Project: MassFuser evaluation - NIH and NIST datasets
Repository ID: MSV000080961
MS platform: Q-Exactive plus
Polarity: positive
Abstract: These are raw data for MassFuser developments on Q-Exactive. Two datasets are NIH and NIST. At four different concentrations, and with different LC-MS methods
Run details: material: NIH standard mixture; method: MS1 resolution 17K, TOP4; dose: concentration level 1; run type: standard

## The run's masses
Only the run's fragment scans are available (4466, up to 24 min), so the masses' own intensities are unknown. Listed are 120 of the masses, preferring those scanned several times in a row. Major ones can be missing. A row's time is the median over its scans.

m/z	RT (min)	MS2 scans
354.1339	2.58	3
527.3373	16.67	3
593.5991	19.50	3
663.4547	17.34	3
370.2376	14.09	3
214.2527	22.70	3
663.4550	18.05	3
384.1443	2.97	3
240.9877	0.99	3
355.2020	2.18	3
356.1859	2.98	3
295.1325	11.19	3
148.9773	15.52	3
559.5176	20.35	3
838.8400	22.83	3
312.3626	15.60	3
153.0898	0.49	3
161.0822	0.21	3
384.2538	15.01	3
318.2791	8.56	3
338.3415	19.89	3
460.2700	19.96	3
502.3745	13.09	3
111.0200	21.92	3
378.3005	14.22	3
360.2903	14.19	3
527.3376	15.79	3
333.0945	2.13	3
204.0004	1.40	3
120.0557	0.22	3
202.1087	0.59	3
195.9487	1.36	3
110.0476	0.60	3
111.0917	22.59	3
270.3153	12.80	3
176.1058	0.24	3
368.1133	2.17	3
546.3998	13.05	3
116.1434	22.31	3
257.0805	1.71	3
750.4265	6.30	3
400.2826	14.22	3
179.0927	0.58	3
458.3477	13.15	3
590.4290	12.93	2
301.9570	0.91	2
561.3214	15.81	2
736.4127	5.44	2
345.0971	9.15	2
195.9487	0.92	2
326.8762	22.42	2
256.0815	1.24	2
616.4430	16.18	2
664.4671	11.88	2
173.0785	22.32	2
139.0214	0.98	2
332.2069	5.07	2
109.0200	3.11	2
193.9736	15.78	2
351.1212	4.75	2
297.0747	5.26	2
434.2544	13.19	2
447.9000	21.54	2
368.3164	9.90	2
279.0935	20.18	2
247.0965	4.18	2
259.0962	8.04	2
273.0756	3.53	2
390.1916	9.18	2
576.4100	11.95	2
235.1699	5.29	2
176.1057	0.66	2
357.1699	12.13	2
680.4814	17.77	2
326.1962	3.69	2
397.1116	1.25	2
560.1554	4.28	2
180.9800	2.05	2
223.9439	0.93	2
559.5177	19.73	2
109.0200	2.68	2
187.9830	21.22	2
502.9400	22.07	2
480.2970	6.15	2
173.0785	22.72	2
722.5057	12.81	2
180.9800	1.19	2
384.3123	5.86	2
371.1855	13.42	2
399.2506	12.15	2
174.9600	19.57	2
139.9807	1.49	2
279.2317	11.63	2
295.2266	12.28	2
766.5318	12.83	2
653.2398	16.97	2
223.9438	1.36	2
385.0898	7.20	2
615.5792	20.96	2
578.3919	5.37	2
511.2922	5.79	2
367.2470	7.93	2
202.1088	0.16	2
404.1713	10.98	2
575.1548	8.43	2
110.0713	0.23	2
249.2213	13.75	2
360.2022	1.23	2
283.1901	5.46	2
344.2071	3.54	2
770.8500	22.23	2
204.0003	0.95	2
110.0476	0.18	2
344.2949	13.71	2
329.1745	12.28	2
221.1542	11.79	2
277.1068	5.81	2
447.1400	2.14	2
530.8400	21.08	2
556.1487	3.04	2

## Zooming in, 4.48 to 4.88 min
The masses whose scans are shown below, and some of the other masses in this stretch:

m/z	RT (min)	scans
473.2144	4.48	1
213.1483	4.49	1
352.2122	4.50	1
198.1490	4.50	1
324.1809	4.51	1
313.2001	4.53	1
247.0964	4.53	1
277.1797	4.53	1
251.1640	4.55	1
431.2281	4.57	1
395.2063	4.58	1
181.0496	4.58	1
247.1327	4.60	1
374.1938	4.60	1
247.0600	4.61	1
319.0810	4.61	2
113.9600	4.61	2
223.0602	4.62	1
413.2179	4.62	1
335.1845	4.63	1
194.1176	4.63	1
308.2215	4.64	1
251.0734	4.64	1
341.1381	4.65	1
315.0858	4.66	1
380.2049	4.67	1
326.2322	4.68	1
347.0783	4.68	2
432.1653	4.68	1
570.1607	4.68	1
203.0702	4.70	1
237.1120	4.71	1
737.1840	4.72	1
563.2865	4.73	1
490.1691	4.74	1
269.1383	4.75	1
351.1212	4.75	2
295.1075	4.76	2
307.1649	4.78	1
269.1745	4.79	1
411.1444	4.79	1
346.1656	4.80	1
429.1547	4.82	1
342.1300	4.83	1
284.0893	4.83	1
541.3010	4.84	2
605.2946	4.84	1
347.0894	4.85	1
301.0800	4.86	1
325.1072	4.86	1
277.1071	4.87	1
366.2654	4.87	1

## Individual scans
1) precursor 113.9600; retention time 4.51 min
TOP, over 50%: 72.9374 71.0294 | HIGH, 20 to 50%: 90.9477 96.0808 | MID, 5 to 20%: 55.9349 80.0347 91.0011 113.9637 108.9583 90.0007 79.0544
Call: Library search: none. No confident formula.

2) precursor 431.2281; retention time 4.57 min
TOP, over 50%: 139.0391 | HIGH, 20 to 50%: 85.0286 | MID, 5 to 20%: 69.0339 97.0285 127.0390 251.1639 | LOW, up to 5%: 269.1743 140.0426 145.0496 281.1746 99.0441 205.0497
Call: C21H35O9+; most likely C21H34O9 as [M+H]+. No structure assigned. Estimated probability 0.98.
Annotated peaks:
  m/z 69.0339 C4H5O+
  m/z 85.0286 C4H5O2+
  m/z 97.0285 C5H5O2+
  m/z 127.0390 C6H7O3+
  m/z 139.0391 C7H7O3+
  m/z 251.1639 C15H23O3+
  m/z 269.1743 C15H25O4+

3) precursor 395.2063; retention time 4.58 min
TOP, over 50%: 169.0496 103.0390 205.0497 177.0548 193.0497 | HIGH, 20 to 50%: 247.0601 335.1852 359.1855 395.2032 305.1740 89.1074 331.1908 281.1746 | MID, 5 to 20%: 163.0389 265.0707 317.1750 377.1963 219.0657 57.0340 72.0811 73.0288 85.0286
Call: Tentative composition C21H31O7+. Estimated probability 0.88.
Annotated peaks:
  m/z 57.0340 C3H5O+
  m/z 73.0288 C3H5O2+
  m/z 85.0286 C4H5O2+
  m/z 103.0390 C4H7O3+
  m/z 163.0389 C9H7O3+
  m/z 169.0496 C8H9O4+
  m/z 177.0548 C10H9O3+
  m/z 193.0497 C10H9O4+
  m/z 205.0497 C11H9O4+
  m/z 219.0657 C12H11O4+
  m/z 265.0707 C13H13O6+
  m/z 281.1746 C16H25O4+
  m/z 305.1740 C18H25O4+ (C3H6O3 lost)
  m/z 317.1750 C19H25O4+ (C2H6O3 lost)
  m/z 331.1908 C20H27O4+ (CH2O2 + H2O lost)
  m/z 335.1852 C19H27O5+ (C2H4O2 lost)
  m/z 359.1855 C21H27O5+ (2 H2O lost)
  m/z 377.1963 C21H29O6+ (H2O lost)
  m/z 395.2032 C21H31O7+ precursor

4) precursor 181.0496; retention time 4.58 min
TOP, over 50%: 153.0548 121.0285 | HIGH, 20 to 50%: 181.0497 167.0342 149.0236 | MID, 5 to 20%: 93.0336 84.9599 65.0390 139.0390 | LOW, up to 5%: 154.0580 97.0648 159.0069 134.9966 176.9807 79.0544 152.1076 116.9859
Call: Composition C9H9O4+; not identified further. Estimated probability 1.00.
Annotated peaks:
  m/z 65.0390 C5H5+
  m/z 93.0336 C6H5O+ (C3H4O3 lost)
  m/z 97.0648 C6H9O+ (C3O3 lost)
  m/z 121.0285 C7H5O2+ (C2H4O2 lost)
  m/z 139.0390 C7H7O3+ (C2H2O lost)
  m/z 149.0236 C8H5O3+ (CH4O lost)
  m/z 153.0548 C8H9O3+ (CO lost)
  m/z 167.0342 C8H7O4+ (CH2 lost)
  m/z 181.0497 C9H9O4+ precursor

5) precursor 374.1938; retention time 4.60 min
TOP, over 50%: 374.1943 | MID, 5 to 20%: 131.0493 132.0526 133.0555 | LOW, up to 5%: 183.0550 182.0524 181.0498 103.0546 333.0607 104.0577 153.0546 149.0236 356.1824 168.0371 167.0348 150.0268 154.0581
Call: Composition C19H29NNaO5+; not identified further. This ion alone may not settle the call.

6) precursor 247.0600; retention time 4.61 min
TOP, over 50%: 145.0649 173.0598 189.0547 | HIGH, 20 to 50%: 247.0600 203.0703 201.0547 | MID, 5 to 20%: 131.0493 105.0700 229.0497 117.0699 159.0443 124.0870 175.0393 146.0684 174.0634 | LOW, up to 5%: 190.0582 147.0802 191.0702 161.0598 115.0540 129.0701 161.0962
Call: Composition C13H11O5+; not identified further. Estimated probability 0.99.
Annotated peaks:
  m/z 117.0699 C9H9+
  m/z 131.0493 C9H7O+
  m/z 145.0649 C10H9O+
  m/z 147.0802 C10H11O+ (C3O4 lost)
  m/z 159.0443 C10H7O2+ (C3H4O3 lost)
  m/z 161.0598 C10H9O2+ (C3H2O3 lost)
  m/z 173.0598 C11H9O2+ (C2H2O3 lost)
  m/z 175.0393 C10H7O3+ (C3H4O2 lost)
  m/z 189.0547 C11H9O3+ (C2H2O2 lost)
  m/z 191.0702 C11H11O3+ (C2O2 lost)
  m/z 201.0547 C12H9O3+ (CH2O2 lost)
  m/z 203.0703 C12H11O3+ (CO2 lost)
  m/z 229.0497 C13H9O4+ (H2O lost)
  m/z 247.0600 C13H11O5+ precursor

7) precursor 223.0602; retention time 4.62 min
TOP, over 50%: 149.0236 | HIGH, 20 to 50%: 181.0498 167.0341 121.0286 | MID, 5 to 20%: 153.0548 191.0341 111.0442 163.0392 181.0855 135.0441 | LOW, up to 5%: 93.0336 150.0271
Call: Composition C11H11O5+; not identified further. Estimated probability 1.00.
Annotated peaks:
  m/z 93.0336 C6H5O+
  m/z 111.0442 C6H7O2+
  m/z 121.0286 C7H5O2+
  m/z 135.0441 C8H7O2+ (C3H4O3 lost)
  m/z 149.0236 C8H5O3+ (C3H6O2 lost)
  m/z 153.0548 C8H9O3+ (C3H2O2 lost)
  m/z 163.0392 C9H7O3+ (C2H4O2 lost)
  m/z 167.0341 C8H7O4+ (C3H4O lost)
  m/z 181.0498 C9H9O4+ (C2H2O lost)
  m/z 191.0341 C10H7O4+ (CH4O lost)

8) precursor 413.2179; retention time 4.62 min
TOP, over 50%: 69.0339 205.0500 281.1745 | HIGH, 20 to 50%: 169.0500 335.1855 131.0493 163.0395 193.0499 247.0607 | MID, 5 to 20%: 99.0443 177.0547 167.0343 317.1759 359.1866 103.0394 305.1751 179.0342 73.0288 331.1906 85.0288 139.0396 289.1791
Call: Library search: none. Candidate ion formulas, none certain: C21H33O8+, score 0.78; C22H29N4O4+, score 0.10. If right, neutral C21H32O8, [M+H]+. If C21H33O8+: assigned product ions: 359.1866 C21H27O5+, 335.1855 C19H27O5+, 331.1906 C20H27O4+, 317.1759 C19H25O4+, 305.1751 C18H25O4+, 289.1791 C18H25O3+, 281.1745 C16H25O4+, 205.0500 C11H9O4+, 193.0499 C10H9O4+, 179.0342 C9H7O4+, 177.0547 C10H9O3+, 169.0500 C8H9O4+, 167.0343 C8H7O4+, 163.0395 C9H7O3+, 139.0396 C7H7O3+, 131.0493 C9H7O+, 103.0394 C4H7O3+, 99.0443 C5H7O2+, 85.0288 C4H5O2+, 73.0288 C3H5O2+, 69.0339 C4H5O+. Precursor loses 3 H2O to 359.1866, C5H8O4 to 281.1745.

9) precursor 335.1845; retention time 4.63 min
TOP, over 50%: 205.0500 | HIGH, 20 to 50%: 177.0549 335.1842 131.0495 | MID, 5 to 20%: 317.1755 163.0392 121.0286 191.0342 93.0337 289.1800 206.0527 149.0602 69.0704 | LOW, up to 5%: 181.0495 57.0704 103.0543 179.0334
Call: Level 4: C19H27O5+.
Annotated peaks:
  m/z 69.0704 C5H9+
  m/z 93.0337 C6H5O+
  m/z 121.0286 C7H5O2+
  m/z 131.0495 C9H7O+
  m/z 149.0602 C9H9O2+
  m/z 163.0392 C9H7O3+
  m/z 177.0549 C10H9O3+
  m/z 191.0342 C10H7O4+
  m/z 205.0500 C11H9O4+
  m/z 289.1800 C18H25O3+ (CH2O2 lost)
  m/z 317.1755 C19H25O4+ (H2O lost)
  m/z 335.1842 C19H27O5+ precursor

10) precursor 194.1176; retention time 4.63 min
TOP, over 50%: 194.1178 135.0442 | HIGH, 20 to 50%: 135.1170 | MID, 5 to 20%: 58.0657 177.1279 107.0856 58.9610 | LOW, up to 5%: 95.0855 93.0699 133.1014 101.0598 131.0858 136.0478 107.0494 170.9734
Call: Composition C11H16NO2+; not identified further. Estimated probability 1.00.
Annotated peaks:
  m/z 58.0657 C3H8N+
  m/z 93.0699 C7H9+
  m/z 95.0855 C7H11+ (C4H5NO2 lost)
  m/z 101.0598 C5H9O2+ (C6H7N lost)
  m/z 107.0494 C7H7O+ (C4H9NO lost)
  m/z 107.0856 C8H11+ (C3H5NO2 lost)
  m/z 131.0858 C10H11+ (CH5NO2 lost)
  m/z 133.1014 C10H13+ (CH3NO2 lost)
  m/z 135.0442 C8H7O2+ (C3H9N lost)
  m/z 135.1170 C10H15+ (CHNO2 lost)
  m/z 194.1178 C11H16NO2+ precursor

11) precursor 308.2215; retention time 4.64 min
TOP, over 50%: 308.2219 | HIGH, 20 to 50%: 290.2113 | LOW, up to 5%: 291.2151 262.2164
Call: C18H30NO3+; most likely C18H29NO3 as [M+H]+. No structure assigned. Estimated probability 0.99.
Structure candidates for C18H29NO3 [M+H]+, most likely first:
  1-hydroxy-12-(5-hydroxy-6-methylpyridin-2-yl)dodecan-6-one, Cc1nc(CCCCCCC(=O)CCCCCO)ccc1O 6%
  12-(4-hydroxyanilino)dodecanoic acid, O=C(O)CCCCCCCCCCCNc1ccc(O)cc1 4%
  O=C(O)CC1(CN2CC3(CCCCC3)CC2=O)CCCCC1 3%
  not listed 87%
Annotated peaks:
  m/z 262.2164 C17H28NO+ (CH2O2 lost)
  m/z 290.2113 C18H28NO2+ (H2O lost)
  m/z 308.2219 C18H30NO3+ precursor

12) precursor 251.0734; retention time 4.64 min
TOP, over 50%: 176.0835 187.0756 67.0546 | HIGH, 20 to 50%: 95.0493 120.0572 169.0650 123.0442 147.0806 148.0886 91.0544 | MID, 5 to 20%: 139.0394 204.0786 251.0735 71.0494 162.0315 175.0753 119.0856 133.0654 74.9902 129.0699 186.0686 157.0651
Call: C13H15O3S+; most likely C13H14O3S as [M+H]+. No structure assigned. Estimated probability 0.70.
Structure candidates for C13H14O3S [M+H]+, most likely first:
  C[S+]([O-])C=CC#CC=C1C=CC2(CCCO2)O1 23%
  CSC1OC1C#CC=C1C=CC2(CCCO2)O1 (in silico) 5%
  not listed 72%
Annotated peaks:
  m/z 67.0546 C5H7+
  m/z 71.0494 C4H7O+
  m/z 74.9902 C2H3OS+
  m/z 91.0544 C7H7+
  m/z 95.0493 C6H7O+
  m/z 119.0856 C9H11+
  m/z 120.0572 C8H8O+•
  m/z 123.0442 C7H7O2+
  m/z 129.0699 C10H9+
  m/z 133.0654 C9H9O+
  m/z 139.0394 C7H7O3+
  m/z 147.0806 C10H11O+
  m/z 148.0886 C10H12O+•
  m/z 157.0651 C11H9O+ (C2H6O2S lost)
  m/z 162.0315 C9H6O3+•
  m/z 169.0650 C12H9O+
  m/z 175.0753 C11H11O2+ (C2H4OS lost)
  m/z 176.0835 C11H12O2+•
  m/z 186.0686 C12H10O2+•
  m/z 187.0756 C12H11O2+ (CH4OS lost)
  m/z 204.0786 C12H12O3+•
  m/z 251.0735 C13H15O3S+ precursor

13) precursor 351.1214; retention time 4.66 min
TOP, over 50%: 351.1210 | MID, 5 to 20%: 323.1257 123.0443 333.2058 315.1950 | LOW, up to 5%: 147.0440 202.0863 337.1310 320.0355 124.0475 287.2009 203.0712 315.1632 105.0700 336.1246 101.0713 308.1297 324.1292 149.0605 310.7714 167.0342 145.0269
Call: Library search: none. No confident formula. Precursor loses CO to 323.1257. Fragments with one fitting formula: 123.0443 C7H7O2+, 105.0700 C8H9+, 101.0713 C4H9N2O+.

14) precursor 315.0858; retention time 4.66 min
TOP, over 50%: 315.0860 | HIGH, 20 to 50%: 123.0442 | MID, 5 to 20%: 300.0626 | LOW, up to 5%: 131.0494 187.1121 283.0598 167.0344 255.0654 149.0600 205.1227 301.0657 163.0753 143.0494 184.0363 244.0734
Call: C17H15O6+; most likely C17H14O6 as [M+H]+. No structure assigned. Estimated probability 0.97. Likely class: Isoflavonoids.
Structure candidates for C17H14O6 [M+H]+, most likely first:
  7,3'-Di-O-methylorobol, COc1cc(O)c2c(=O)c(-c3ccc(O)c(OC)c3)coc2c1 10%
  Odoratin, COc1ccc(-c2coc3cc(O)c(OC)cc3c2=O)cc1O 4%
  not listed 86%
Annotated peaks:
  m/z 123.0442 C7H7O2+
  m/z 131.0494 C9H7O+
  m/z 143.0494 C10H7O+
  m/z 149.0600 C9H9O2+
  m/z 163.0753 C10H11O2+
  m/z 167.0344 C8H7O4+
  m/z 255.0654 C15H11O4+ (C2H4O2 lost)
  m/z 283.0598 C16H11O5+ (CH4O lost)
  m/z 300.0626 C16H12O6+•
  m/z 315.0860 C17H15O6+ precursor

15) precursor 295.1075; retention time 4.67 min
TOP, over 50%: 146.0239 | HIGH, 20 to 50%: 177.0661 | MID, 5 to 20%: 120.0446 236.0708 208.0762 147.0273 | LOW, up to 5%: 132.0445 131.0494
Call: C17H14N2O3, seen as [M+H]+. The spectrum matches cyclopenin, CN1C(=O)c2ccccc2NC(=O)C12OC2c1ccccc1 (MSI level 2). Class: Organoheterocyclic compounds > Benzodiazepines.
Annotated peaks:
  m/z 120.0446 C7H6NO+
  m/z 132.0445 C8H6NO+
  m/z 177.0661 C9H9N2O2+
  m/z 208.0762 C14H10NO+ (C3H5NO2 lost)
  m/z 236.0708 C15H10NO2+ (C2H5NO lost)

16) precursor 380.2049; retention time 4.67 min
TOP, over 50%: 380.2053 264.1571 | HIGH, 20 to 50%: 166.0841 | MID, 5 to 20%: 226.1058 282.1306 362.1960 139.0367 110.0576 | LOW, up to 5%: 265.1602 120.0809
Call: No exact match. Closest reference: 3-hydroxy-6-[[(E)-3-hydroxy-2,4-dimethylhept-4-enoyl]amino]-2,4-dimethyl-5-oxohexanoic acid, CCC=C(C)C(O)C(C)C(=O)NCC(=O)C(C)C(O)C(C)C(=O)O ([M+Na]+ 366.1887), shifted by +14.0157 (+CH2). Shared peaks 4, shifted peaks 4. So [M+Na]+ of C18H31NO6. Likely change: one more CH2 (methylated form or homolog). Treat the relationship as a lead only.
Annotated peaks:
  m/z 110.0576 C4H9NNaO+
  m/z 139.0367 C5H8NaO3+
  m/z 166.0841 C7H13NNaO2+
  m/z 226.1058 C9H17NNaO4+
  m/z 264.1571 C13H23NNaO3+
  m/z 282.1306 C12H21NNaO5+ (C6H10O lost)
  m/z 380.2053 C18H31NNaO6+ precursor

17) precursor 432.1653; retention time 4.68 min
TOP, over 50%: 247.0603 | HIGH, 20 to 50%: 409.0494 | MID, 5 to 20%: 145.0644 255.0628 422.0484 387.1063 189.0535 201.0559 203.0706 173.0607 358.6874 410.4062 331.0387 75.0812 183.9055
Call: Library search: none. No confident formula. Precursor loses C2H7N to 387.1063. Fragments with one fitting formula: 75.0812 C4H11O+.

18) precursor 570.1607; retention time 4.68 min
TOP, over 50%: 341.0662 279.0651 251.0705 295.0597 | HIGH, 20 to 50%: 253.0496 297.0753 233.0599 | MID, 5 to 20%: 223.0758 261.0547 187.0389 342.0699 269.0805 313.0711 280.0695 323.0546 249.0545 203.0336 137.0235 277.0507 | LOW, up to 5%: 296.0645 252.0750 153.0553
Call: C28H28NO12+; most likely C28H24O12 as [M+NH4]+. No structure assigned. Estimated probability 0.98. Likely class: 2-arylbenzofuran flavonoids.
Annotated peaks:
  m/z 137.0235 C7H5O3+
  m/z 153.0553 C8H9O3+
  m/z 187.0389 C11H7O3+
  m/z 203.0336 C11H7O4+
  m/z 223.0758 C15H11O2+
  m/z 233.0599 C16H9O2+
  m/z 249.0545 C16H9O3+
  m/z 251.0705 C16H11O3+
  m/z 253.0496 C15H9O4+
  m/z 261.0547 C17H9O3+
  m/z 269.0805 C16H13O4+
  m/z 277.0507 C17H9O4+
  m/z 279.0651 C17H11O4+
  m/z 295.0597 C17H11O5+
  m/z 297.0753 C17H13O5+
  m/z 313.0711 C17H13O6+
  m/z 323.0546 C18H11O6+
  m/z 341.0662 C18H13O7+

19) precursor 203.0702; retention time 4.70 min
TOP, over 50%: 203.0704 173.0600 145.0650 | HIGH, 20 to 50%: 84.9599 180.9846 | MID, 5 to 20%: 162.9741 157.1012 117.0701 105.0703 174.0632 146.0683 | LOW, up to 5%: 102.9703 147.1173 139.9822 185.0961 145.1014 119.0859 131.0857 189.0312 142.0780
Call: Composition C12H11O3+; not identified further. May be an in-source fragment. Estimated probability 0.97.
Annotated peaks:
  m/z 105.0703 C8H9+ (C4H2O3 lost)
  m/z 117.0701 C9H9+ (C3H2O3 lost)
  m/z 119.0859 C9H11+ (C3O3 lost)
  m/z 131.0857 C10H11+ (C2O3 lost)
  m/z 145.0650 C10H9O+ (C2H2O2 lost)
  m/z 173.0600 C11H9O2+ (CH2O lost)
  m/z 203.0704 C12H11O3+ precursor

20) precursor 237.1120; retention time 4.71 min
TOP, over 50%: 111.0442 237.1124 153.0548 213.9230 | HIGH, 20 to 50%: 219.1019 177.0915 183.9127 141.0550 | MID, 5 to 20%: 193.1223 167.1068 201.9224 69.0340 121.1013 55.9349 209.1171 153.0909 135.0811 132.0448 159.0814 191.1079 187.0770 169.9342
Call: Composition C13H17O4+; not identified further. Estimated probability 0.99.
Annotated peaks:
  m/z 69.0340 C4H5O+
  m/z 111.0442 C6H7O2+
  m/z 121.1013 C9H13+
  m/z 135.0811 C9H11O+
  m/z 141.0550 C7H9O3+ (C6H8O lost)
  m/z 153.0548 C8H9O3+ (C5H8O lost)
  m/z 153.0909 C9H13O2+ (C4H4O2 lost)
  m/z 159.0814 C11H11O+ (C2H6O3 lost)
  m/z 167.1068 C10H15O2+ (C3H2O2 lost)
  m/z 177.0915 C11H13O2+ (C2H4O2 lost)
  m/z 193.1223 C12H17O2+ (CO2 lost)
  m/z 209.1171 C12H17O3+ (CO lost)
  m/z 219.1019 C13H15O3+ (H2O lost)
  m/z 237.1124 C13H17O4+ precursor

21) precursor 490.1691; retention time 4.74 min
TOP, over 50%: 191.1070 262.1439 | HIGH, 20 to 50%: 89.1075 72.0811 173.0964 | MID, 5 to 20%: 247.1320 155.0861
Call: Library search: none. No confident formula. Fragments with one fitting formula: 155.0861 C12H11+, 89.1075 C4H13N2+, 72.0811 C4H10N+.

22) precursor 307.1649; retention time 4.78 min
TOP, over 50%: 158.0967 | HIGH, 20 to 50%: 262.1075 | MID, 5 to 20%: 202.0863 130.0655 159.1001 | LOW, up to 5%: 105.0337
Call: Composition C16H23N2O4+; not identified further. Estimated probability 0.96.
Annotated peaks:
  m/z 130.0655 C9H8N+
  m/z 158.0967 C11H12N+
  m/z 202.0863 C12H12NO2+
  m/z 262.1075 C14H16NO4+ (C2H7N lost)

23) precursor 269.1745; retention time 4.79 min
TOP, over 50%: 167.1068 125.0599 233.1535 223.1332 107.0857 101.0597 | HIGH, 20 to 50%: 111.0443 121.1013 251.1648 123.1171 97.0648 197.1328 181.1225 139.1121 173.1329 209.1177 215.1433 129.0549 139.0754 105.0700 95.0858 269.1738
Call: Composition C15H25O4+; not identified further. Estimated probability 0.97.
Annotated peaks:
  m/z 95.0858 C7H11+
  m/z 97.0648 C6H9O+
  m/z 101.0597 C5H9O2+
  m/z 105.0700 C8H9+
  m/z 107.0857 C8H11+
  m/z 111.0443 C6H7O2+
  m/z 121.1013 C9H13+
  m/z 123.1171 C9H15+
  m/z 125.0599 C7H9O2+
  m/z 129.0549 C6H9O3+
  m/z 139.0754 C8H11O2+
  m/z 139.1121 C9H15O+
  m/z 167.1068 C10H15O2+
  m/z 173.1329 C13H17+
  m/z 181.1225 C11H17O2+ (C4H8O2 lost)
  m/z 197.1328 C15H17+
  m/z 209.1177 C12H17O3+ (C3H8O lost)
  m/z 215.1433 C15H19O+ (3 H2O lost)
  m/z 223.1332 C13H19O3+ (C2H6O lost)
  m/z 233.1535 C15H21O2+ (2 H2O lost)
  m/z 251.1648 C15H23O3+ (H2O lost)
  m/z 269.1738 C15H25O4+ precursor

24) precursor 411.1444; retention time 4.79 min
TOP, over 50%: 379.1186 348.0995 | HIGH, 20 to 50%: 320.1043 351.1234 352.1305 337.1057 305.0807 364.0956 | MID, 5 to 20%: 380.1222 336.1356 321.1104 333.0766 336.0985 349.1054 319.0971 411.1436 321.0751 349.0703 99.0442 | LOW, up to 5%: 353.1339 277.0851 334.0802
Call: Composition C23H23O7+; not identified further. Estimated probability 0.98.
Structure candidates for C23H24O8 [M+H-H2O]+, most likely first:
  COC(=O)C1C(CO)=Cc2cc3c(cc2C1c1cc(OC)c(OC)c(OC)c1)OCO3 39%
  COC(=O)C1=Cc2cc3c(cc2C(c2cc(OC)c(OC)c(OC)c2)C1CO)OCO3 (in silico) 4%
  COc1cc(C2c3cc4c(cc3C(OC)C3COC(=O)C23)OCO4)cc(OC)c1OC 3%
  COc1cc(C2c3cc4c(cc3C(OC)C3C(=O)OCC23)OCO4)cc(OC)c1OC 3%
  not listed 51%
Annotated peaks:
  m/z 99.0442 C5H7O2+
  m/z 277.0851 C18H13O3+
  m/z 305.0807 C19H13O4+
  m/z 319.0971 C20H15O4+ (C3H8O3 lost)
  m/z 320.1043 C20H16O4+•
  m/z 321.0751 C19H13O5+ (C4H10O2 lost)
  m/z 333.0766 C20H13O5+
  m/z 336.0985 C20H16O5+•
  m/z 336.1356 C21H20O4+•
  m/z 348.0995 C21H16O5+•
  m/z 349.0703 C20H13O6+
  m/z 351.1234 C21H19O5+ (C2H4O2 lost)
  m/z 352.1305 C21H20O5+•
  m/z 364.0956 C21H16O6+•
  m/z 379.1186 C22H19O6+ (CH4O lost)
  m/z 411.1436 C23H23O7+ precursor

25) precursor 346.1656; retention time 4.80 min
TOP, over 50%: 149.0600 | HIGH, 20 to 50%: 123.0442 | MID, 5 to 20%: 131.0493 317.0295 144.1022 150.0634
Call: Composition C19H24NO5+; not identified further. Estimated probability 1.00.
Annotated peaks:
  m/z 123.0442 C7H7O2+
  m/z 131.0493 C9H7O+
  m/z 149.0600 C9H9O2+

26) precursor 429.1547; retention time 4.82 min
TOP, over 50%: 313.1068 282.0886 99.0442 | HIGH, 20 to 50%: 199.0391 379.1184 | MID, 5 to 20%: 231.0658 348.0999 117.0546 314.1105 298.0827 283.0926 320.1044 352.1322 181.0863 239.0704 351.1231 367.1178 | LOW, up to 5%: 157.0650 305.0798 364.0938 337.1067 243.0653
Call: Composition C23H25O8+; not identified further. Estimated probability 0.98.
Structure candidates, most likely first:
  COC(=O)C1C(c2cc(OC)c(OC)c(OC)c2)c2cc3c(cc2C(O)C1CO)OCO3 as [M+H-H2O]+ 26%
  COc1cc(C2c3cc4c(cc3C(OC)C3COC(=O)C23)OCO4)cc(OC)c1OC as [M+H]+ 13%
  COc1cc(C2c3cc4c(cc3C(OC)C3C(=O)OCC23)OCO4)cc(OC)c1OC as [M+H]+ 8%
  not listed 53%
Annotated peaks:
  m/z 99.0442 C5H7O2+
  m/z 117.0546 C5H9O3+
  m/z 157.0650 C11H9O+
  m/z 181.0863 C10H13O3+
  m/z 199.0391 C12H7O3+
  m/z 231.0658 C13H11O4+
  m/z 239.0704 C15H11O3+
  m/z 243.0653 C14H11O4+
  m/z 282.0886 C17H14O4+•
  m/z 298.0827 C17H14O5+•
  m/z 313.1068 C18H17O5+
  m/z 320.1044 C20H16O4+•
  m/z 337.1067 C20H17O5+ (C3H8O3 lost)
  m/z 348.0999 C21H16O5+•
  m/z 351.1231 C21H19O5+ (C2H6O3 lost)
  m/z 367.1178 C21H19O6+ (C2H6O2 lost)
  m/z 379.1184 C22H19O6+

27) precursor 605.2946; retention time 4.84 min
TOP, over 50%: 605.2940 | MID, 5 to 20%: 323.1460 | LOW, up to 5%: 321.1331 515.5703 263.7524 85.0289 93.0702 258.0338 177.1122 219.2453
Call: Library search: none. Candidate ion formulas, none certain: C30H46NaO11+, score 0.16. Fragments with one fitting formula: 93.0702 C7H9+, 85.0289 C4H5O2+.

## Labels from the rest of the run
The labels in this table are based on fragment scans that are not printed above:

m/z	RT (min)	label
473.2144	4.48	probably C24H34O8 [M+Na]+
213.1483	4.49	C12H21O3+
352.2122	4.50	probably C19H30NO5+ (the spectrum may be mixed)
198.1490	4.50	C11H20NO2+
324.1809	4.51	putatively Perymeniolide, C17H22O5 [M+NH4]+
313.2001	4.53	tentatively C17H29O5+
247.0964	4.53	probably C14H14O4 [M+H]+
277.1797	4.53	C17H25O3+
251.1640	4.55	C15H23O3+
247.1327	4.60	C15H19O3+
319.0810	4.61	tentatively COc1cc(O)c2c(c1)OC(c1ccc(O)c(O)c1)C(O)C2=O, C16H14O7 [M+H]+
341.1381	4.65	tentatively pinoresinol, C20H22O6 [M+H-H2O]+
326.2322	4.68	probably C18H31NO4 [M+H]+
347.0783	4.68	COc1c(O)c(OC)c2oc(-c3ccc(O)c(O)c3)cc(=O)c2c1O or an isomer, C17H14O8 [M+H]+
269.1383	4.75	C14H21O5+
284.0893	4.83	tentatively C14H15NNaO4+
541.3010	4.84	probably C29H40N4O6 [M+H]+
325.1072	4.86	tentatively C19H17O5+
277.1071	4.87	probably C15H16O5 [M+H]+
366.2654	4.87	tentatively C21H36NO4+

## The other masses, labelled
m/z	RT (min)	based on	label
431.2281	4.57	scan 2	probably C21H34O9 [M+H]+
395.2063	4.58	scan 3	tentatively C21H31O7+
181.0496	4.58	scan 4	C9H9O4+
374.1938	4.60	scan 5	probably C19H29NNaO5+
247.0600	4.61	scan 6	C13H11O5+
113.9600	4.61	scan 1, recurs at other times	unassigned (perhaps background, or a peak's tail)
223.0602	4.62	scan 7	C11H11O5+
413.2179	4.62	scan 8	unassigned
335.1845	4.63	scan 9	C19H27O5+
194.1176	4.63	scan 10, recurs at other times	C11H16NO2+ (perhaps background, or a peak's tail)
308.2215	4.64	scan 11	probably C18H29NO3 [M+H]+
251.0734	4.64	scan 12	probably C13H14O3S [M+H]+
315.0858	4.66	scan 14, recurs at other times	probably C17H14O6 [M+H]+ (perhaps background, or a peak's tail)
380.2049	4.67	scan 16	probably C18H31NO6 [M+Na]+
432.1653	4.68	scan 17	unassigned
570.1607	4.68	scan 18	probably C28H24O12 [M+NH4]+
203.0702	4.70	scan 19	C12H11O3+
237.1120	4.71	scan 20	C13H17O4+
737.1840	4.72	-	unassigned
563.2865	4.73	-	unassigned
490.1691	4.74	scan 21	unassigned
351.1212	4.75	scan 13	unassigned
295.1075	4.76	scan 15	putatively cyclopenin, C17H14N2O3 [M+H]+
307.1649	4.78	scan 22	C16H23N2O4+
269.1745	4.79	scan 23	C15H25O4+
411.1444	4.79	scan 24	C23H23O7+
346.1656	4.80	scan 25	C19H24NO5+
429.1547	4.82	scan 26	C23H25O8+
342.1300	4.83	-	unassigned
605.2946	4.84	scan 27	unassigned
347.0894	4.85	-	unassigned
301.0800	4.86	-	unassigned